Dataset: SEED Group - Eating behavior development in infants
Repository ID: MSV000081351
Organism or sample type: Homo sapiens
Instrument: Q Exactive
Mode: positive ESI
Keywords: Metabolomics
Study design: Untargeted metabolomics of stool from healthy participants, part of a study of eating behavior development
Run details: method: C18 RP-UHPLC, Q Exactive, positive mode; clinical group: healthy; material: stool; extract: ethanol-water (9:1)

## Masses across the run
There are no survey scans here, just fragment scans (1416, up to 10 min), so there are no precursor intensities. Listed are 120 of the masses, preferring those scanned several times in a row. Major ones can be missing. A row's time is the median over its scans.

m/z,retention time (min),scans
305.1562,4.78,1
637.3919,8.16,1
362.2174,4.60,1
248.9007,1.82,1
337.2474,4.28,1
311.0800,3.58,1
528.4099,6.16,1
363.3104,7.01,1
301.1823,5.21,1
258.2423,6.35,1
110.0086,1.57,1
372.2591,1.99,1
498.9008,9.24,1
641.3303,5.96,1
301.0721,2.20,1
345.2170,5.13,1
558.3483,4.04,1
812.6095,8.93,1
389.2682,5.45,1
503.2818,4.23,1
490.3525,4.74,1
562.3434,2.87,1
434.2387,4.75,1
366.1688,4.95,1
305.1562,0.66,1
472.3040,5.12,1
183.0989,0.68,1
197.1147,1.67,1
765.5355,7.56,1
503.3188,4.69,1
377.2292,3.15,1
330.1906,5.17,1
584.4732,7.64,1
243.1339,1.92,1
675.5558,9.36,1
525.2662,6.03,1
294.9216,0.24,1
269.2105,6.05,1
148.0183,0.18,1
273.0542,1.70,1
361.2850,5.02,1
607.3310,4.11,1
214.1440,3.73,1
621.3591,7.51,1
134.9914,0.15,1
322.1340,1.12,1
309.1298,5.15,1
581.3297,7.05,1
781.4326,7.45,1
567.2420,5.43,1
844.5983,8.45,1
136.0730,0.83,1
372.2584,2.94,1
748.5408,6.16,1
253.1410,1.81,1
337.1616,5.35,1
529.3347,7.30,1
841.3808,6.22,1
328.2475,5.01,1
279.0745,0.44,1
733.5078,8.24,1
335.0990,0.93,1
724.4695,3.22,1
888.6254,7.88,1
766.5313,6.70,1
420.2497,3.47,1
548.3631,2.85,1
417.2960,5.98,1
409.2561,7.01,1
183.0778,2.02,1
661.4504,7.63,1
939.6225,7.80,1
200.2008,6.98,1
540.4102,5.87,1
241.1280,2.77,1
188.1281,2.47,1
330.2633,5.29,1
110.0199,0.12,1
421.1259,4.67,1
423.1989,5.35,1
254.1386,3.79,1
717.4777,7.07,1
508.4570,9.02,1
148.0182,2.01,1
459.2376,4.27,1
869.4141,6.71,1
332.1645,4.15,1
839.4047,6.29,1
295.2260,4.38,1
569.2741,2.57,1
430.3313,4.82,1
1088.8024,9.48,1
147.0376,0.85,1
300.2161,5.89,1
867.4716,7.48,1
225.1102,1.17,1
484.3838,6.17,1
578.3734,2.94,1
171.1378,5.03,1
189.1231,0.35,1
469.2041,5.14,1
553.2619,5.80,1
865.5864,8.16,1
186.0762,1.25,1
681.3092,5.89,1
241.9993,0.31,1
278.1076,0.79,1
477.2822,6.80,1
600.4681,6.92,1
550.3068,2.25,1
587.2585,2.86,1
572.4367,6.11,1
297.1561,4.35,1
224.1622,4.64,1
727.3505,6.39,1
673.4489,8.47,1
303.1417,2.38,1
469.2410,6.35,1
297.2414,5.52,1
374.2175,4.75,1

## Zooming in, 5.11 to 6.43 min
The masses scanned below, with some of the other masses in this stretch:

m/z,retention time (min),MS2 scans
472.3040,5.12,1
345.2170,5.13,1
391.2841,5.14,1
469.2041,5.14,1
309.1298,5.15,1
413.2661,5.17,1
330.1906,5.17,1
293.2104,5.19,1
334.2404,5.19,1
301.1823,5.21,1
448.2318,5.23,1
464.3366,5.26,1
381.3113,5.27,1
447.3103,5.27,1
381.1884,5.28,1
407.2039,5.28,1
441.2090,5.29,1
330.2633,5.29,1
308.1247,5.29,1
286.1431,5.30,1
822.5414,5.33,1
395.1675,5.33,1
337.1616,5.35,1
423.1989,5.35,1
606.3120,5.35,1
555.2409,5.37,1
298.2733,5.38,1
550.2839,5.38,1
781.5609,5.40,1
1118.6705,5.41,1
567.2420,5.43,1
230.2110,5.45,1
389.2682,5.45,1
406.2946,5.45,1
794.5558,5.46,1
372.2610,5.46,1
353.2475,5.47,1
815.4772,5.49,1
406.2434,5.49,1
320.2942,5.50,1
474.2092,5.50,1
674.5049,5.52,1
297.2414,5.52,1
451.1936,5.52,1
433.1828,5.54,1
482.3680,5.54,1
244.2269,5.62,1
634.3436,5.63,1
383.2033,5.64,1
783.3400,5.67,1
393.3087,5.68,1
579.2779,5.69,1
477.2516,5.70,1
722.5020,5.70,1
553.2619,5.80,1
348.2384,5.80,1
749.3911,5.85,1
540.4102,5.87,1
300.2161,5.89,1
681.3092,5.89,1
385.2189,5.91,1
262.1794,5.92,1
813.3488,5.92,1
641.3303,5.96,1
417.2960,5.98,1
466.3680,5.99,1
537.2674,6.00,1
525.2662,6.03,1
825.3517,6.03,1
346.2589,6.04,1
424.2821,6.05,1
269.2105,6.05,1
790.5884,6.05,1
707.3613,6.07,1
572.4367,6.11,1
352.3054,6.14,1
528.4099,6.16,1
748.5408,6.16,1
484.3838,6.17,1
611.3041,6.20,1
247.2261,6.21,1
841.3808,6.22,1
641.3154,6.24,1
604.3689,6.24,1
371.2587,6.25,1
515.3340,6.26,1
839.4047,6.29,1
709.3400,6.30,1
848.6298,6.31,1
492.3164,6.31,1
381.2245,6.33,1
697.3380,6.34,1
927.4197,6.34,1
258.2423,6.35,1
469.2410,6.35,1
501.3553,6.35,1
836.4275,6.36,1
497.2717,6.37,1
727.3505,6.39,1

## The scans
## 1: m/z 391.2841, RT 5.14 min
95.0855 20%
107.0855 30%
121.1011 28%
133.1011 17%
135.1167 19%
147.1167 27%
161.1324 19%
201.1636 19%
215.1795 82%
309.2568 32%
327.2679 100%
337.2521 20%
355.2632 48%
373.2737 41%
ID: [M+H]+, C24H38O4, CC(CCC(=O)O)C1CCC2C3CCC4CC(O)CCC4(C)C3CC(=O)C12C, 12-Ketolithocholic acid [level 2]. Class: Lipids and lipid-like molecules > Steroids and steroid derivatives.
Peak assignments:
- 95.0855 = C7H11+
- 107.0855 = C8H11+
- 121.1011 = C9H13+
- 135.1167 = C10H15+
- 147.1167 = C11H15+
- 161.1324 = C12H17+
- 201.1636 = C15H21+ loss of C9H18O4
- 215.1795 = C16H23+ loss of C8H16O4
- 309.2568 = C23H33+
- 327.2679 = C23H35O+ loss of CH2O2 + H2O
- 337.2521 = C24H33O+ loss of 3 H2O
- 355.2632 = C24H35O2+ loss of 2 H2O
- 373.2737 = C24H37O3+ loss of H2O

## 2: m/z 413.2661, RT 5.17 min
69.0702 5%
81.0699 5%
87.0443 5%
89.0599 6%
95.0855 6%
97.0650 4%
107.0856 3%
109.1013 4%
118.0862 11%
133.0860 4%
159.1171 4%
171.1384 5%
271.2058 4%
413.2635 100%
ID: Elutes with scan 1, and the two masses fit one molecule, C24H38O4, as [M+H]+ there and [M+Na]+ here. From this scan alone: Small ions: 171.1384 C10H19O2+, 159.1171 C12H15+, 118.0862 C5H12NO2+, 109.1013 C8H13+, 107.0856 C8H11+, 97.0650 C6H9O+, 95.0855 C7H11+, 89.0599 C4H9O2+, 87.0443 C4H7O2+, 81.0699 C6H9+, 69.0702 C5H9+. Often a marker: 89.0599 (polyethylene glycol unit); isomers are possible.

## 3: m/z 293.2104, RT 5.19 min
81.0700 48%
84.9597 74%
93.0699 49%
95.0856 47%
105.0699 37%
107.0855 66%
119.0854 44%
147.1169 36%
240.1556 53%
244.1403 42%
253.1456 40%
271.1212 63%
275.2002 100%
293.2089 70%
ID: Losses from the precursor: H2O to 275.2002. Small ions: 147.1169 C11H15+, 119.0854 C9H11+, 107.0855 C8H11+, 105.0699 C8H9+, 95.0856 C7H11+, 93.0699 C7H9+, 81.0700 C6H9+.

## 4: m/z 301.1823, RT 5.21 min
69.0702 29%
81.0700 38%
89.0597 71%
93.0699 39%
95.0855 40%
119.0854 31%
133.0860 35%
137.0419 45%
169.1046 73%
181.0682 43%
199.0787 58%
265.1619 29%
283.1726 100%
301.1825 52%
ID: Losses from the precursor: H2O to 283.1726, 2 H2O to 265.1619. Small ions: 95.0855 C7H11+, 93.0699 C7H9+, 89.0597 C4H9O2+, 81.0700 C6H9+, 69.0702 C5H9+. Often a marker: 89.0597 (polyethylene glycol unit); isomers are possible.

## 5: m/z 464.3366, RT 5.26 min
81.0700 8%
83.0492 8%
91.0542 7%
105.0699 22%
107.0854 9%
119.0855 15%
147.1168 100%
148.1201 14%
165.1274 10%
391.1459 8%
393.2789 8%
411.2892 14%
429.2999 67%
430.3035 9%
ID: Ion C27H46NO5+, likely [M+NH4]+ of C27H42O5; structure open.
Peak assignments:
- 81.0700 = C6H9+
- 83.0492 = C5H7O+
- 91.0542 = C7H7+
- 105.0699 = C8H9+
- 107.0854 = C8H11+
- 119.0855 = C9H11+
- 147.1168 = C11H15+
- 165.1274 = C11H17O+
- 393.2789 = C27H37O2+
- 411.2892 = C27H39O3+ loss of 2 H2O + NH3
- 429.2999 = C27H41O4+ loss of H2O + NH3

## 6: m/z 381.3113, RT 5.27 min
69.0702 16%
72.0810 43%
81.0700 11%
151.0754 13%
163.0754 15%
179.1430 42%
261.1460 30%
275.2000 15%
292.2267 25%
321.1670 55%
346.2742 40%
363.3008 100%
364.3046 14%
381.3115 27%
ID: Ion formula probably C22H41N2O3+.
Peak assignments:
- 69.0702 = C5H9+
- 72.0810 = C4H10N+
- 81.0700 = C6H9+
- 151.0754 = C9H11O2+
- 163.0754 = C10H11O2+
- 179.1430 = C12H19O+
- 292.2267 = C18H30NO2+ loss of C4H11NO
- 346.2742 = C22H36NO2+ loss of H2O + NH3
- 363.3008 = C22H39N2O2+ loss of H2O
- 381.3115 = precursor

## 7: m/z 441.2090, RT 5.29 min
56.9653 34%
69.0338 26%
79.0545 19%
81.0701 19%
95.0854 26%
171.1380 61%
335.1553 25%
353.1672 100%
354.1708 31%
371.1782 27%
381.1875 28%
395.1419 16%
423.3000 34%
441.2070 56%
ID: Ion C20H34NaO9+, likely [M+Na]+ of C20H34O9; structure open.

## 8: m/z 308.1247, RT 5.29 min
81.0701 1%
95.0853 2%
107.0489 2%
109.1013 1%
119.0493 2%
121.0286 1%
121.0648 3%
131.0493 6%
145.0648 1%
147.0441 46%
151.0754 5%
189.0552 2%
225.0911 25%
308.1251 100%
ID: [M+Na]+ of C17H19NO3, probably Piperine, O=C(C=CC=Cc1ccc2c(c1)OCO2)N1CCCCC1. Another ion of the same compound would help confirm this.
Peak assignments:
- 107.0489 = C7H7O+
- 121.0648 = C8H9O+ loss of C9H10NNaO2
- 131.0493 = C9H7O+ loss of C8H12NNaO2
- 147.0441 = C9H7O2+ (piece *C=Cc1ccc2c(c1)OCO2)
- 151.0754 = C9H11O2+ loss of C8H8NNaO
- 189.0552 = C11H9O3+ loss of C6H10NNa
- 225.0911 = C15H13O2+ loss of C2H6NNaO
- 308.1251 = precursor

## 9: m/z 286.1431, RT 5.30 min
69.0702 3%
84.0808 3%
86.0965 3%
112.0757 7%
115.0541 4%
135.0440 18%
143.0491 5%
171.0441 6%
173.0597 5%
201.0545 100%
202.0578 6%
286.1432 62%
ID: Appears at about the same time as scan 8, and the two masses fit one molecule, C17H19NO3, as [M+Na]+ there and [M+H]+ here. [M+H]+ of Piperine (C17H19NO3); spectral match. O=C(C=CC=Cc1ccc2c(c1)OCO2)N1CCCCC1. Belongs to Alkaloids and derivatives.
Peak assignments:
- 69.0702 = C5H9+
- 84.0808 = C5H10N+ tetrahydropyridinium (piperidine type)
- 86.0965 = C5H12N+ (piece *N1CCCCC1)
- 112.0757 = C6H10NO+ (piece *C(=O)N1CCCCC1)
- 115.0541 = C9H7+ loss of C8H13NO3
- 135.0440 = C8H7O2+ loss of C9H13NO
- 143.0491 = C10H7O+ loss of C7H13NO2
- 171.0441 = C11H7O2+ loss of C6H13NO
- 173.0597 = C11H9O2+ (piece *C=CC=Cc1ccc2c(c1)OCO2)
- 201.0545 = C12H9O3+ (piece *C(=O)C=CC=Cc1ccc2c(c1)OCO2)
- 286.1432 = precursor

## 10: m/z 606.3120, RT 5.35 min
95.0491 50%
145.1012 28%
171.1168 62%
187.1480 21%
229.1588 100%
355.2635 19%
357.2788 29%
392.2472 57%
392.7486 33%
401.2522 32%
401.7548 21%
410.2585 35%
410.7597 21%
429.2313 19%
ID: Small ions: 171.1168 C13H15+, 145.1012 C11H13+, 95.0491 C6H7O+.

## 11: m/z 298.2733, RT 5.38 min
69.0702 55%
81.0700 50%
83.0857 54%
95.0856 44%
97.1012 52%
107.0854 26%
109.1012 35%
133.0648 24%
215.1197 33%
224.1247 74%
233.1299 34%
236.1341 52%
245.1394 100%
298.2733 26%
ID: Ion formula probably C18H36NO2+.
Peak assignments:
- 69.0702 = C5H9+
- 81.0700 = C6H9+
- 83.0857 = C6H11+
- 95.0856 = C7H11+
- 97.1012 = C7H13+
- 107.0854 = C8H11+
- 109.1012 = C8H13+ loss of C10H23NO2
- 298.2733 = precursor

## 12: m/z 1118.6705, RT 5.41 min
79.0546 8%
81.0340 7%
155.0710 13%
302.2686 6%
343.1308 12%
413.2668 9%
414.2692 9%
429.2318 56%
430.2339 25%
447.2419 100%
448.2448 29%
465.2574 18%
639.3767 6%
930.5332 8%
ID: Small ions: 155.0710 C8H11O3+, 81.0340 C5H5O+, 79.0546 C6H7+.

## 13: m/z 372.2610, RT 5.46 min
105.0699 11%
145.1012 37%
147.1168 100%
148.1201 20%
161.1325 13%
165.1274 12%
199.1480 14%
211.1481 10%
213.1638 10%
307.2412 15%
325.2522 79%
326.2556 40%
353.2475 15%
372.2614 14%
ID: Composition C24H35O3+; not identified further. The selected precursor is its M+1 isotope peak.

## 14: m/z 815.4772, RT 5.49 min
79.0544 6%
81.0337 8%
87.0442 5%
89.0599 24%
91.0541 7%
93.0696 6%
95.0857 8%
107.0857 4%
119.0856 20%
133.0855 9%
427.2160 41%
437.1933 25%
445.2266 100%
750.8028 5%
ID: Small ions: 119.0856 C9H11+, 95.0857 C7H11+, 93.0696 C7H9+, 91.0541 C7H7+, 89.0599 C4H9O2+, 87.0442 C4H7O2+, 81.0337 C5H5O+, 79.0544 C6H7+. Often a marker: 89.0599 (polyethylene glycol unit); isomers are possible.

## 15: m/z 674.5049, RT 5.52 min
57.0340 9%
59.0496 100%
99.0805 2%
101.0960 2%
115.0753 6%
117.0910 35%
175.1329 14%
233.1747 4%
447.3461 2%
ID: [M+NH4]+ of C33H68O12, probably PPG (11), CC(O)COC(C)COC(C)COC(C)COC(C)COC(C)COC(C)COC(C)COC(C)COC(C)COC(C)CO. Class: Organooxygen compounds.
Possible structures for C33H68O12 [M+NH4]+ (probability):
- PPG (11), CC(O)COC(C)COC(C)COC(C)COC(C)COC(C)COC(C)COC(C)COC(C)COC(C)COC(C)CO 0.85
- other 0.15
Peak assignments:
- 57.0340 = C3H5O+
- 59.0496 = C3H7O+
- 115.0753 = C6H11O2+
- 117.0910 = C6H13O2+
- 175.1329 = C9H19O3+

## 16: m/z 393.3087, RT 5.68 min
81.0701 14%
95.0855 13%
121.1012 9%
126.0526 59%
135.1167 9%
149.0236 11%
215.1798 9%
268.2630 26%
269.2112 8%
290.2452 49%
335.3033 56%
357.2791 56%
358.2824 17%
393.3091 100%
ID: [M+Na]+ of C21H42N2O3; probably Myristamidopropyl betaine, CCCCCCCCCCCCCC(=O)NCCC[N+](C)(C)CC(=O)[O-] or a near isomer. Another ion of the same compound would help confirm this.
Peak assignments:
- 81.0701 = C6H9+
- 95.0855 = C7H11+
- 121.1012 = C9H13+
- 126.0526 = C4H9NNaO2+
- 135.1167 = C10H15+
- 215.1798 = C16H23+
- 268.2630 = C17H34NO+ loss of C4H8NNaO2
- 269.2112 = C16H29O3+ loss of C5H13N2Na
- 290.2452 = C17H33NNaO+ loss of C4H9NO2
- 335.3033 = C19H40N2NaO+ loss of C2H2O2
- 393.3091 = precursor

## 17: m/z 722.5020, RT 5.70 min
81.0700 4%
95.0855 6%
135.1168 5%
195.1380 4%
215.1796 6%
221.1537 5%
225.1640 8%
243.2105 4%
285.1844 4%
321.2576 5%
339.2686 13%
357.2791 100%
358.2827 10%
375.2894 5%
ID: Small ions: 95.0855 C7H11+. Tentative formulas, best first: C35H73NNaO12+, score 0.09.

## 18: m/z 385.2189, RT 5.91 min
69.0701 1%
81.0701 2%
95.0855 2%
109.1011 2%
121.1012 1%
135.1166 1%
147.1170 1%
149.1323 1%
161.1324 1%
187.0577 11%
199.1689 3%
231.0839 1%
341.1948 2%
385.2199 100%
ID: Tentative formulas, best first: C24H33O2S+, score 0.84; C18H34NaO7+, score 0.08. If C24H33O2S+: assigned product ions: 341.1948 C22H29OS+, 231.0839 C14H15OS+, 199.1689 C12H23O2+, 187.0577 C12H11S+, 161.1324 C12H17+, 149.1323 C11H17+, 147.1170 C11H15+, 135.1166 C10H15+, 121.1012 C9H13+, 109.1011 C8H13+, 95.0855 C7H11+, 81.0701 C6H9+, 69.0701 C5H9+.

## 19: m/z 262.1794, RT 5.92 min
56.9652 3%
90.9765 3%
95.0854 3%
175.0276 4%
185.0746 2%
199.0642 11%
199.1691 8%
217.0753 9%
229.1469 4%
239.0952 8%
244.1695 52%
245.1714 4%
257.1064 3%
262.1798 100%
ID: Ion formula probably C16H24NO2+. This scan alone may not settle the call.
Peak assignments:
- 95.0854 = C7H11+ loss of C9H13NO2
- 244.1695 = C16H22NO+ loss of H2O
- 262.1798 = precursor

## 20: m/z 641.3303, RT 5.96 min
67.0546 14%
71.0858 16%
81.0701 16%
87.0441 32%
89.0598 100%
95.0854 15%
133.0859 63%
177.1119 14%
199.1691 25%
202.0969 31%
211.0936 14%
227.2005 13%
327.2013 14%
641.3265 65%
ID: Ion formula probably C32H45N6O8+. The call may need more than this one scan.
Peak assignments:
- 67.0546 = C5H7+
- 71.0858 = C5H11+
- 81.0701 = C6H9+
- 87.0441 = C4H7O2+
- 95.0854 = C7H11+
- 199.1691 = C12H23O2+
- 202.0969 = C11H12N3O+
- 211.0936 = C7H11N6O2+
- 227.2005 = C14H27O2+
- 641.3265 = precursor

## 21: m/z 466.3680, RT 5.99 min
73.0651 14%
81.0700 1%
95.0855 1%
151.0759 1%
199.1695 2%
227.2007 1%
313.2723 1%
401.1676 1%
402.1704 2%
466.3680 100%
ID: Tentative formulas, best first: C31H48NO2+, score 0.76. If C31H48NO2+: assigned ions: 227.2007 C14H27O2+, 199.1695 C12H23O2+, 151.0759 C9H11O2+, 95.0855 C7H11+, 81.0700 C6H9+, 73.0651 C4H9O+.

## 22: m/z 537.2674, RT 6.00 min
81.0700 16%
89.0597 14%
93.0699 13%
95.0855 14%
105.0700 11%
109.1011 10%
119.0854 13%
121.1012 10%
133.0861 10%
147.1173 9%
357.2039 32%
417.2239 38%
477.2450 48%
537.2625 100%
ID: Losses from the precursor: C2H4O2 to 477.2450, C6H12O6 to 357.2039. Small ions: 147.1173 C11H15+, 121.1012 C9H13+, 119.0854 C9H11+, 109.1011 C8H13+, 105.0700 C8H9+, 95.0855 C7H11+, 93.0699 C7H9+, 89.0597 C4H9O2+, 81.0700 C6H9+. Often a marker: 89.0597 (polyethylene glycol unit); isomers are possible. Tentative formulas, best first: C26H42NaO10+, score 0.09.

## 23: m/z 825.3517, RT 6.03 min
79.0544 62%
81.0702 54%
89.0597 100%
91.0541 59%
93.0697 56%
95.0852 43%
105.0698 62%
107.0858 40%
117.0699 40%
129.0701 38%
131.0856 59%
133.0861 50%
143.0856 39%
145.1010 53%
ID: Small ions: 145.1010 C11H13+, 143.0856 C11H11+, 131.0856 C10H11+, 129.0701 C10H9+, 117.0699 C9H9+, 107.0858 C8H11+, 105.0698 C8H9+, 95.0852 C7H11+, 93.0697 C7H9+, 91.0541 C7H7+, 89.0597 C4H9O2+, 81.0702 C6H9+, 79.0544 C6H7+. Often a marker: 91.0541 (benzyl or tropylium), 89.0597 (polyethylene glycol unit); isomers are possible.

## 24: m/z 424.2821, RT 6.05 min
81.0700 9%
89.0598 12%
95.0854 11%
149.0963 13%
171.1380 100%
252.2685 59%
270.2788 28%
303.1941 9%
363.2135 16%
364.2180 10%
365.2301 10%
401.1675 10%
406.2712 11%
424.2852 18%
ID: Tentatively the lipid LPE O-15:1 (C20H42NO6P, [M+H]+). This scan alone may not settle the call.
Peak assignments:
- 81.0700 = C6H9+
- 89.0598 = C4H9O2+
- 95.0854 = C7H11+
- 149.0963 = C10H13O+
- 171.1380 = C10H19O2+
- 252.2685 = C17H34N+ loss of C3H9O6P
- 270.2788 = C17H36NO+ loss of C3H7O5P
- 406.2712 = C20H41NO5P+ loss of H2O
- 424.2852 = precursor

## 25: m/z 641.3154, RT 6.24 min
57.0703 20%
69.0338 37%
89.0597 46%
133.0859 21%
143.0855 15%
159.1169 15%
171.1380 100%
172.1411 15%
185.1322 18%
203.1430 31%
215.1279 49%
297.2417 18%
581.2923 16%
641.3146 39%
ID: Tentative formulas, best first: C32H49O13+, score 0.55. If C32H49O13+: peaks explained: 297.2417 C18H33O3+, 215.1279 C11H19O4+, 203.1430 C14H19O+, 185.1322 C14H17+, 171.1380 C10H19O2+, 159.1169 C12H15+, 143.0855 C11H11+, 89.0597 C4H9O2+, 69.0338 C4H5O+, 57.0703 C4H9+.

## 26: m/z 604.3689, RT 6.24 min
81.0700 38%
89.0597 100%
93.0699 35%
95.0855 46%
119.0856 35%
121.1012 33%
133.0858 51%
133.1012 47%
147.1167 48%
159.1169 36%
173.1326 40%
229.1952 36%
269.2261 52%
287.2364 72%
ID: Tentative formulas, best first: C30H54NO11+, score 0.73. If C30H54NO11+: assigned ions: 287.2364 C20H31O+, 269.2261 C20H29+, 229.1952 C17H25+, 173.1326 C13H17+, 159.1169 C12H15+, 147.1167 C11H15+, 121.1012 C9H13+, 119.0856 C9H11+, 95.0855 C7H11+, 93.0699 C7H9+, 89.0597 C4H9O2+, 81.0700 C6H9+.

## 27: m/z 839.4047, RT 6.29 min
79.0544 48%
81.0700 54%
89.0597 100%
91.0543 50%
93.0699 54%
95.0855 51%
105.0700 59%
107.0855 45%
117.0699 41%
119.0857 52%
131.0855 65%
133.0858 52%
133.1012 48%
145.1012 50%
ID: Small ions: 145.1012 C11H13+, 131.0855 C10H11+, 119.0857 C9H11+, 117.0699 C9H9+, 107.0855 C8H11+, 105.0700 C8H9+, 95.0855 C7H11+, 93.0699 C7H9+, 91.0543 C7H7+, 89.0597 C4H9O2+, 81.0700 C6H9+, 79.0544 C6H7+. Often a marker: 91.0543 (benzyl or tropylium), 89.0597 (polyethylene glycol unit); isomers are possible.

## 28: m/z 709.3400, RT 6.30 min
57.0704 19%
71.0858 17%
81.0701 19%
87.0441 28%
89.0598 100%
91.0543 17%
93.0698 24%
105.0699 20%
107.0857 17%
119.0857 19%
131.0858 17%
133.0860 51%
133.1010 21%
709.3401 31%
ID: Small ions: 131.0858 C10H11+, 119.0857 C9H11+, 107.0857 C8H11+, 105.0699 C8H9+, 93.0698 C7H9+, 91.0543 C7H7+, 89.0598 C4H9O2+, 87.0441 C4H7O2+, 81.0701 C6H9+, 71.0858 C5H11+, 57.0704 C4H9+. Often a marker: 91.0543 (benzyl or tropylium), 89.0598 (polyethylene glycol unit); isomers are possible. Tentative formulas, best first: C29H58O17P+, score 0.22.

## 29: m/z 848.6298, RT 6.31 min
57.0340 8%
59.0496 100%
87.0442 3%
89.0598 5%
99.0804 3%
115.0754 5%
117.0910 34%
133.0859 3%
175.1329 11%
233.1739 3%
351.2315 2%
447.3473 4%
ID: [M+NH4]+ of C42H86O15, probably CC(O)COC(C)COC(C)COC(C)COC(C)COC(C)COC(C)COC(C)COC(C)COC(C)COC(C)COC(C)COC(C)COC(C)CO.
Possible structures for C42H86O15 [M+NH4]+ (probability):
- CC(O)COC(C)COC(C)COC(C)COC(C)COC(C)COC(C)COC(C)COC(C)COC(C)COC(C)COC(C)COC(C)COC(C)CO 0.78
- other 0.22
Peak assignments:
- 57.0340 = C3H5O+
- 59.0496 = C3H7O+
- 89.0598 = C4H9O2+ (piece *COC(C)CO)
- 115.0754 = C6H11O2+
- 117.0910 = C6H13O2+
- 175.1329 = C9H19O3+

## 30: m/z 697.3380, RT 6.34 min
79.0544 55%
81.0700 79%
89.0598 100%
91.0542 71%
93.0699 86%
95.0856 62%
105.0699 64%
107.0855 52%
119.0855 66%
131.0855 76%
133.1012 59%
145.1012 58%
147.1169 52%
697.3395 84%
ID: Small ions: 147.1169 C11H15+, 145.1012 C11H13+, 131.0855 C10H11+, 119.0855 C9H11+, 107.0855 C8H11+, 105.0699 C8H9+, 95.0856 C7H11+, 93.0699 C7H9+, 91.0542 C7H7+, 89.0598 C4H9O2+, 81.0700 C6H9+, 79.0544 C6H7+. Often a marker: 91.0542 (benzyl or tropylium), 89.0598 (polyethylene glycol unit); isomers are possible.

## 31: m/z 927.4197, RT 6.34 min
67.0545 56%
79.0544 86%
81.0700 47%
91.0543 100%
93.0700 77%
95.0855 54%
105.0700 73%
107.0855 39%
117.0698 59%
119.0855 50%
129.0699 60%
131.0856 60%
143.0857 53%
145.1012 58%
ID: Small ions: 145.1012 C11H13+, 143.0857 C11H11+, 131.0856 C10H11+, 129.0699 C10H9+, 119.0855 C9H11+, 117.0698 C9H9+, 107.0855 C8H11+, 105.0700 C8H9+, 95.0855 C7H11+, 93.0700 C7H9+, 91.0543 C7H7+, 81.0700 C6H9+, 79.0544 C6H7+, 67.0545 C5H7+. Often a marker: 91.0543 (benzyl or tropylium); isomers are possible.

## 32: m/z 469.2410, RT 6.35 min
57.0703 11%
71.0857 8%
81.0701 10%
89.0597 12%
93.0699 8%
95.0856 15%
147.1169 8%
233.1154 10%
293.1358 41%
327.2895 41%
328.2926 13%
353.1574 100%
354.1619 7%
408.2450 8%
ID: Ion C22H38NaO9+, likely [M+Na]+ of C22H38O9; structure open.
Peak assignments:
- 57.0703 = C4H9+
- 71.0857 = C5H11+
- 81.0701 = C6H9+
- 89.0597 = C4H9O2+
- 93.0699 = C7H9+
- 95.0856 = C7H11+
- 147.1169 = C11H15+
- 233.1154 = C12H18NaO3+
- 293.1358 = C14H22NaO5+ loss of C8H16O4
- 353.1574 = C16H26NaO7+ loss of C6H12O2

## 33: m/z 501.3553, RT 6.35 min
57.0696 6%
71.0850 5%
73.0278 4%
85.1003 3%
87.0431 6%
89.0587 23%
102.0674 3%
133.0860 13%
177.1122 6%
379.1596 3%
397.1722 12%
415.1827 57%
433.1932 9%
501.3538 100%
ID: Composition C29H50NaO5+; not identified further. Another ion of the same compound would help confirm this.

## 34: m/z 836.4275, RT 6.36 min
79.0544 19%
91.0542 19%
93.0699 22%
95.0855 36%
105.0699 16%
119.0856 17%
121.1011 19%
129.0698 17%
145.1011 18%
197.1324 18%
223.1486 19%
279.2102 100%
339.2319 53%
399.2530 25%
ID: Small ions: 145.1011 C11H13+, 129.0698 C10H9+, 121.1011 C9H13+, 119.0856 C9H11+, 105.0699 C8H9+, 95.0855 C7H11+, 93.0699 C7H9+, 91.0542 C7H7+, 79.0544 C6H7+. Often a marker: 91.0542 (benzyl or tropylium); isomers are possible.

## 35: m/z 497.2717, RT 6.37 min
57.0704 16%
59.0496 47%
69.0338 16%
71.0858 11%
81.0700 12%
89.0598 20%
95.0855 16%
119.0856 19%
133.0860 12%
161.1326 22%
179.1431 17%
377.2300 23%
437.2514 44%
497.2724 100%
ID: Ion C24H42NaO9+, likely [M+Na]+ of C24H42O9; structure open. This scan alone may not settle the call.
Peak assignments:
- 57.0704 = C4H9+
- 59.0496 = C3H7O+
- 69.0338 = C4H5O+
- 71.0858 = C5H11+
- 81.0700 = C6H9+
- 89.0598 = C4H9O2+
- 95.0855 = C7H11+
- 119.0856 = C9H11+
- 161.1326 = C12H17+
- 179.1431 = C12H19O+
- 377.2300 = C20H34NaO5+ loss of C4H8O4
- 437.2514 = C22H38NaO7+ loss of C2H4O2
- 497.2724 = precursor

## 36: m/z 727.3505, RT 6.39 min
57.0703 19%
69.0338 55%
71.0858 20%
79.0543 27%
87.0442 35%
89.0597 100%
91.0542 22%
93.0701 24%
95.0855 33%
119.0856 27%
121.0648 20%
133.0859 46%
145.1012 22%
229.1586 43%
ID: Small ions: 145.1012 C11H13+, 121.0648 C8H9O+, 119.0856 C9H11+, 95.0855 C7H11+, 93.0701 C7H9+, 91.0542 C7H7+, 89.0597 C4H9O2+, 87.0442 C4H7O2+, 79.0543 C6H7+, 71.0858 C5H11+, 69.0338 C4H5O+, 57.0703 C4H9+. Often a marker: 91.0542 (benzyl or tropylium), 89.0597 (polyethylene glycol unit); isomers are possible. Tentative formulas, best first: C36H55O15+, score 0.16; C31H55N2O17+, score 0.14; C34H56NaO15+, score 0.09.

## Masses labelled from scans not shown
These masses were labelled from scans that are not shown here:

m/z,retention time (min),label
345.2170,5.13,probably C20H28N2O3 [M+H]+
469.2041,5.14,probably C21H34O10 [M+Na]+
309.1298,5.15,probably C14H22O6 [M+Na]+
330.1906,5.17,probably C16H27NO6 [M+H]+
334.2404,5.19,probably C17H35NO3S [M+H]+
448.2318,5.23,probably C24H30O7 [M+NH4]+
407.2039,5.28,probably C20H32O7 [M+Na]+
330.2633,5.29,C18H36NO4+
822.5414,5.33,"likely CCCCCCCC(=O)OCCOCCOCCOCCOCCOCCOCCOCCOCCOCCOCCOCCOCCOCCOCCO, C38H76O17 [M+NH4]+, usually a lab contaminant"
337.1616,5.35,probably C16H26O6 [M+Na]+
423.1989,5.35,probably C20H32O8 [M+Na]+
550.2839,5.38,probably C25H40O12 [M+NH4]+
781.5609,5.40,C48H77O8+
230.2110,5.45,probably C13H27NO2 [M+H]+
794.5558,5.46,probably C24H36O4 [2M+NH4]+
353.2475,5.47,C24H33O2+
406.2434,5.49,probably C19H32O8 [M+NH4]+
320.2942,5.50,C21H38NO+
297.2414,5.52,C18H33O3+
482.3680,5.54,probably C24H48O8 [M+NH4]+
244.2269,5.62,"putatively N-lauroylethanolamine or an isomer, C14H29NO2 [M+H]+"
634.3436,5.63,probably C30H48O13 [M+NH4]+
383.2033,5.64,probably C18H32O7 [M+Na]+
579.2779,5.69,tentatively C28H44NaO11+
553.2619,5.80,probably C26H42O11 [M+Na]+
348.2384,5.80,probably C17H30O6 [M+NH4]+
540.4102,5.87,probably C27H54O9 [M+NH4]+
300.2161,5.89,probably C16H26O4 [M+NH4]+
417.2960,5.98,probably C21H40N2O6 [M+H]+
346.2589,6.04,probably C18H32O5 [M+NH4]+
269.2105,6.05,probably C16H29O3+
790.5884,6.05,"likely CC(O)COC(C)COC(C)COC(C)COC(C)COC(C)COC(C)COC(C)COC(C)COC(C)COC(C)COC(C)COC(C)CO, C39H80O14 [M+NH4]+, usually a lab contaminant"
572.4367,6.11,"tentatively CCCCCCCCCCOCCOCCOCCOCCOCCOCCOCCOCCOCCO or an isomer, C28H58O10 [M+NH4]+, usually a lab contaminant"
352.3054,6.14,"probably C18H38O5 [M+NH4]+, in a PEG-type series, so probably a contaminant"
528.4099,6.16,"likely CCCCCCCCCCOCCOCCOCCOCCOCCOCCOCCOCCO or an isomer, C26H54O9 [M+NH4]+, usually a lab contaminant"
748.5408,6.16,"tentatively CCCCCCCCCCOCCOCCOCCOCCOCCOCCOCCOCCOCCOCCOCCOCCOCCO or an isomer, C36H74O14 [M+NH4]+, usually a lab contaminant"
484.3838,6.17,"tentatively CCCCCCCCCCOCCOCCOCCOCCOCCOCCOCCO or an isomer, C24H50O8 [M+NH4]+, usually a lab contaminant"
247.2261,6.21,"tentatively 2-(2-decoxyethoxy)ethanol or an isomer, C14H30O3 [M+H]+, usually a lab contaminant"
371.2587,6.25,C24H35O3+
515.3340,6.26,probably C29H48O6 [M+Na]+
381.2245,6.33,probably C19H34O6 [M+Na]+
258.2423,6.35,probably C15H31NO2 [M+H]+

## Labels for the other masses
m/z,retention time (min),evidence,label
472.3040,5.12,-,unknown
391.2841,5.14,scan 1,"putatively 12-Ketolithocholic acid, C24H38O4 [M+H]+"
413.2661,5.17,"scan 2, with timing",probably [M+Na]+ of the molecule that gives 391.2841 (putatively 12-Ketolithocholic acid)
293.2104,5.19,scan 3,unknown
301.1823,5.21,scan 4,unknown
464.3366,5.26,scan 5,probably C27H42O5 [M+NH4]+
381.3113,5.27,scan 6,tentatively C22H41N2O3+
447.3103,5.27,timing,probably [M+H]+ of the molecule that gives 464.3366 (C27H42O5)
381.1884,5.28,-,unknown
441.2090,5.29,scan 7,probably C20H34O9 [M+Na]+
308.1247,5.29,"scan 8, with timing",probably [M+Na]+ of the molecule that gives 286.1431 (putatively Piperine)
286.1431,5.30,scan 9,"putatively Piperine, C17H19NO3 [M+H]+"
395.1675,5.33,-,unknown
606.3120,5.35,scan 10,unknown
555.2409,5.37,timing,probably [M+Na]+ of the molecule that gives 550.2839 (C25H40O12)
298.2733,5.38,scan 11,tentatively C18H36NO2+
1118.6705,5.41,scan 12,unknown
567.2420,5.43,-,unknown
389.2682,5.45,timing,probably [M+H]+ of the molecule that gives 794.5558 (C24H36O4)
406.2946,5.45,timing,probably [M+NH4]+ of the molecule that gives 794.5558 (C24H36O4)
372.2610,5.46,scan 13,perhaps an isotope peak of C24H35O3+
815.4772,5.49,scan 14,unknown
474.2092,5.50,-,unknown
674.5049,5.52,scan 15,"likely PPG (11), C33H68O12 [M+NH4]+, usually a lab contaminant"
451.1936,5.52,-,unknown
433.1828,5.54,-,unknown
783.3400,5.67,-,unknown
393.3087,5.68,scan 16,"likely Myristamidopropyl betaine or an isomer, C21H42N2O3 [M+Na]+, usually a lab contaminant"
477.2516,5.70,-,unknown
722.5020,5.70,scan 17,unknown
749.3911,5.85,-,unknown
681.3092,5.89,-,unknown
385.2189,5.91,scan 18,unknown
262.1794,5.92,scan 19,tentatively C16H24NO2+
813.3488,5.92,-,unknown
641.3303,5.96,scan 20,tentatively C32H45N6O8+
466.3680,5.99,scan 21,unknown
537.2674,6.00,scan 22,unknown
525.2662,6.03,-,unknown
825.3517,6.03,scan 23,unknown
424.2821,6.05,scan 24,"tentatively LPE O-15:1, C20H42NO6P [M+H]+"
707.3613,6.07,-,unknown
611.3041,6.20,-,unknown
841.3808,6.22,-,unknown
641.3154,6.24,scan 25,unknown
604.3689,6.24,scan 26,unknown
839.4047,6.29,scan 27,unknown
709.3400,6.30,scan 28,unknown
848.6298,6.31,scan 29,"likely CC(O)COC(C)COC(C)COC(C)COC(C)COC(C)COC(C)COC(C)COC(C)COC(C)COC(C)COC(C)COC(C)COC(C)CO, C42H86O15 [M+NH4]+, usually a lab contaminant"
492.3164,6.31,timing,probably [M+NH4]+ of the molecule that gives 497.2717 (C24H42O9)
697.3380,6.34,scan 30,unknown
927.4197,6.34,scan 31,unknown
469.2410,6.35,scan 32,probably C22H38O9 [M+Na]+
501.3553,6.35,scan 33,probably C29H50NaO5+
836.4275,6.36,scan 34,unknown
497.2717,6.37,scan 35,probably C24H42O9 [M+Na]+
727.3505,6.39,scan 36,unknown

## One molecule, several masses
- At 5.14 min, 2 masses probably come from one molecule, putatively 12-Ketolithocholic acid (C24H38O4): 391.2841 [M+H]+ and 413.2661 [M+Na]+.
- At 5.26 min, 2 masses probably come from one molecule, C27H42O5: 464.3366 [M+NH4]+ and 447.3103 [M+H]+.
- At 5.30 min, 2 masses probably come from one molecule, putatively Piperine (C17H19NO3): 286.1431 [M+H]+ and 308.1247 [M+Na]+.
- At 5.38 min, 2 masses probably come from one molecule, C25H40O12: 550.2839 [M+NH4]+ and 555.2409 [M+Na]+.
- At 5.46 min, 3 masses probably come from one molecule, C24H36O4: 794.5558 [2M+NH4]+, 389.2682 [M+H]+ and 406.2946 [M+NH4]+.
- At 6.37 min, 2 masses probably come from one molecule, C24H42O9: 497.2717 [M+Na]+ and 492.3164 [M+NH4]+.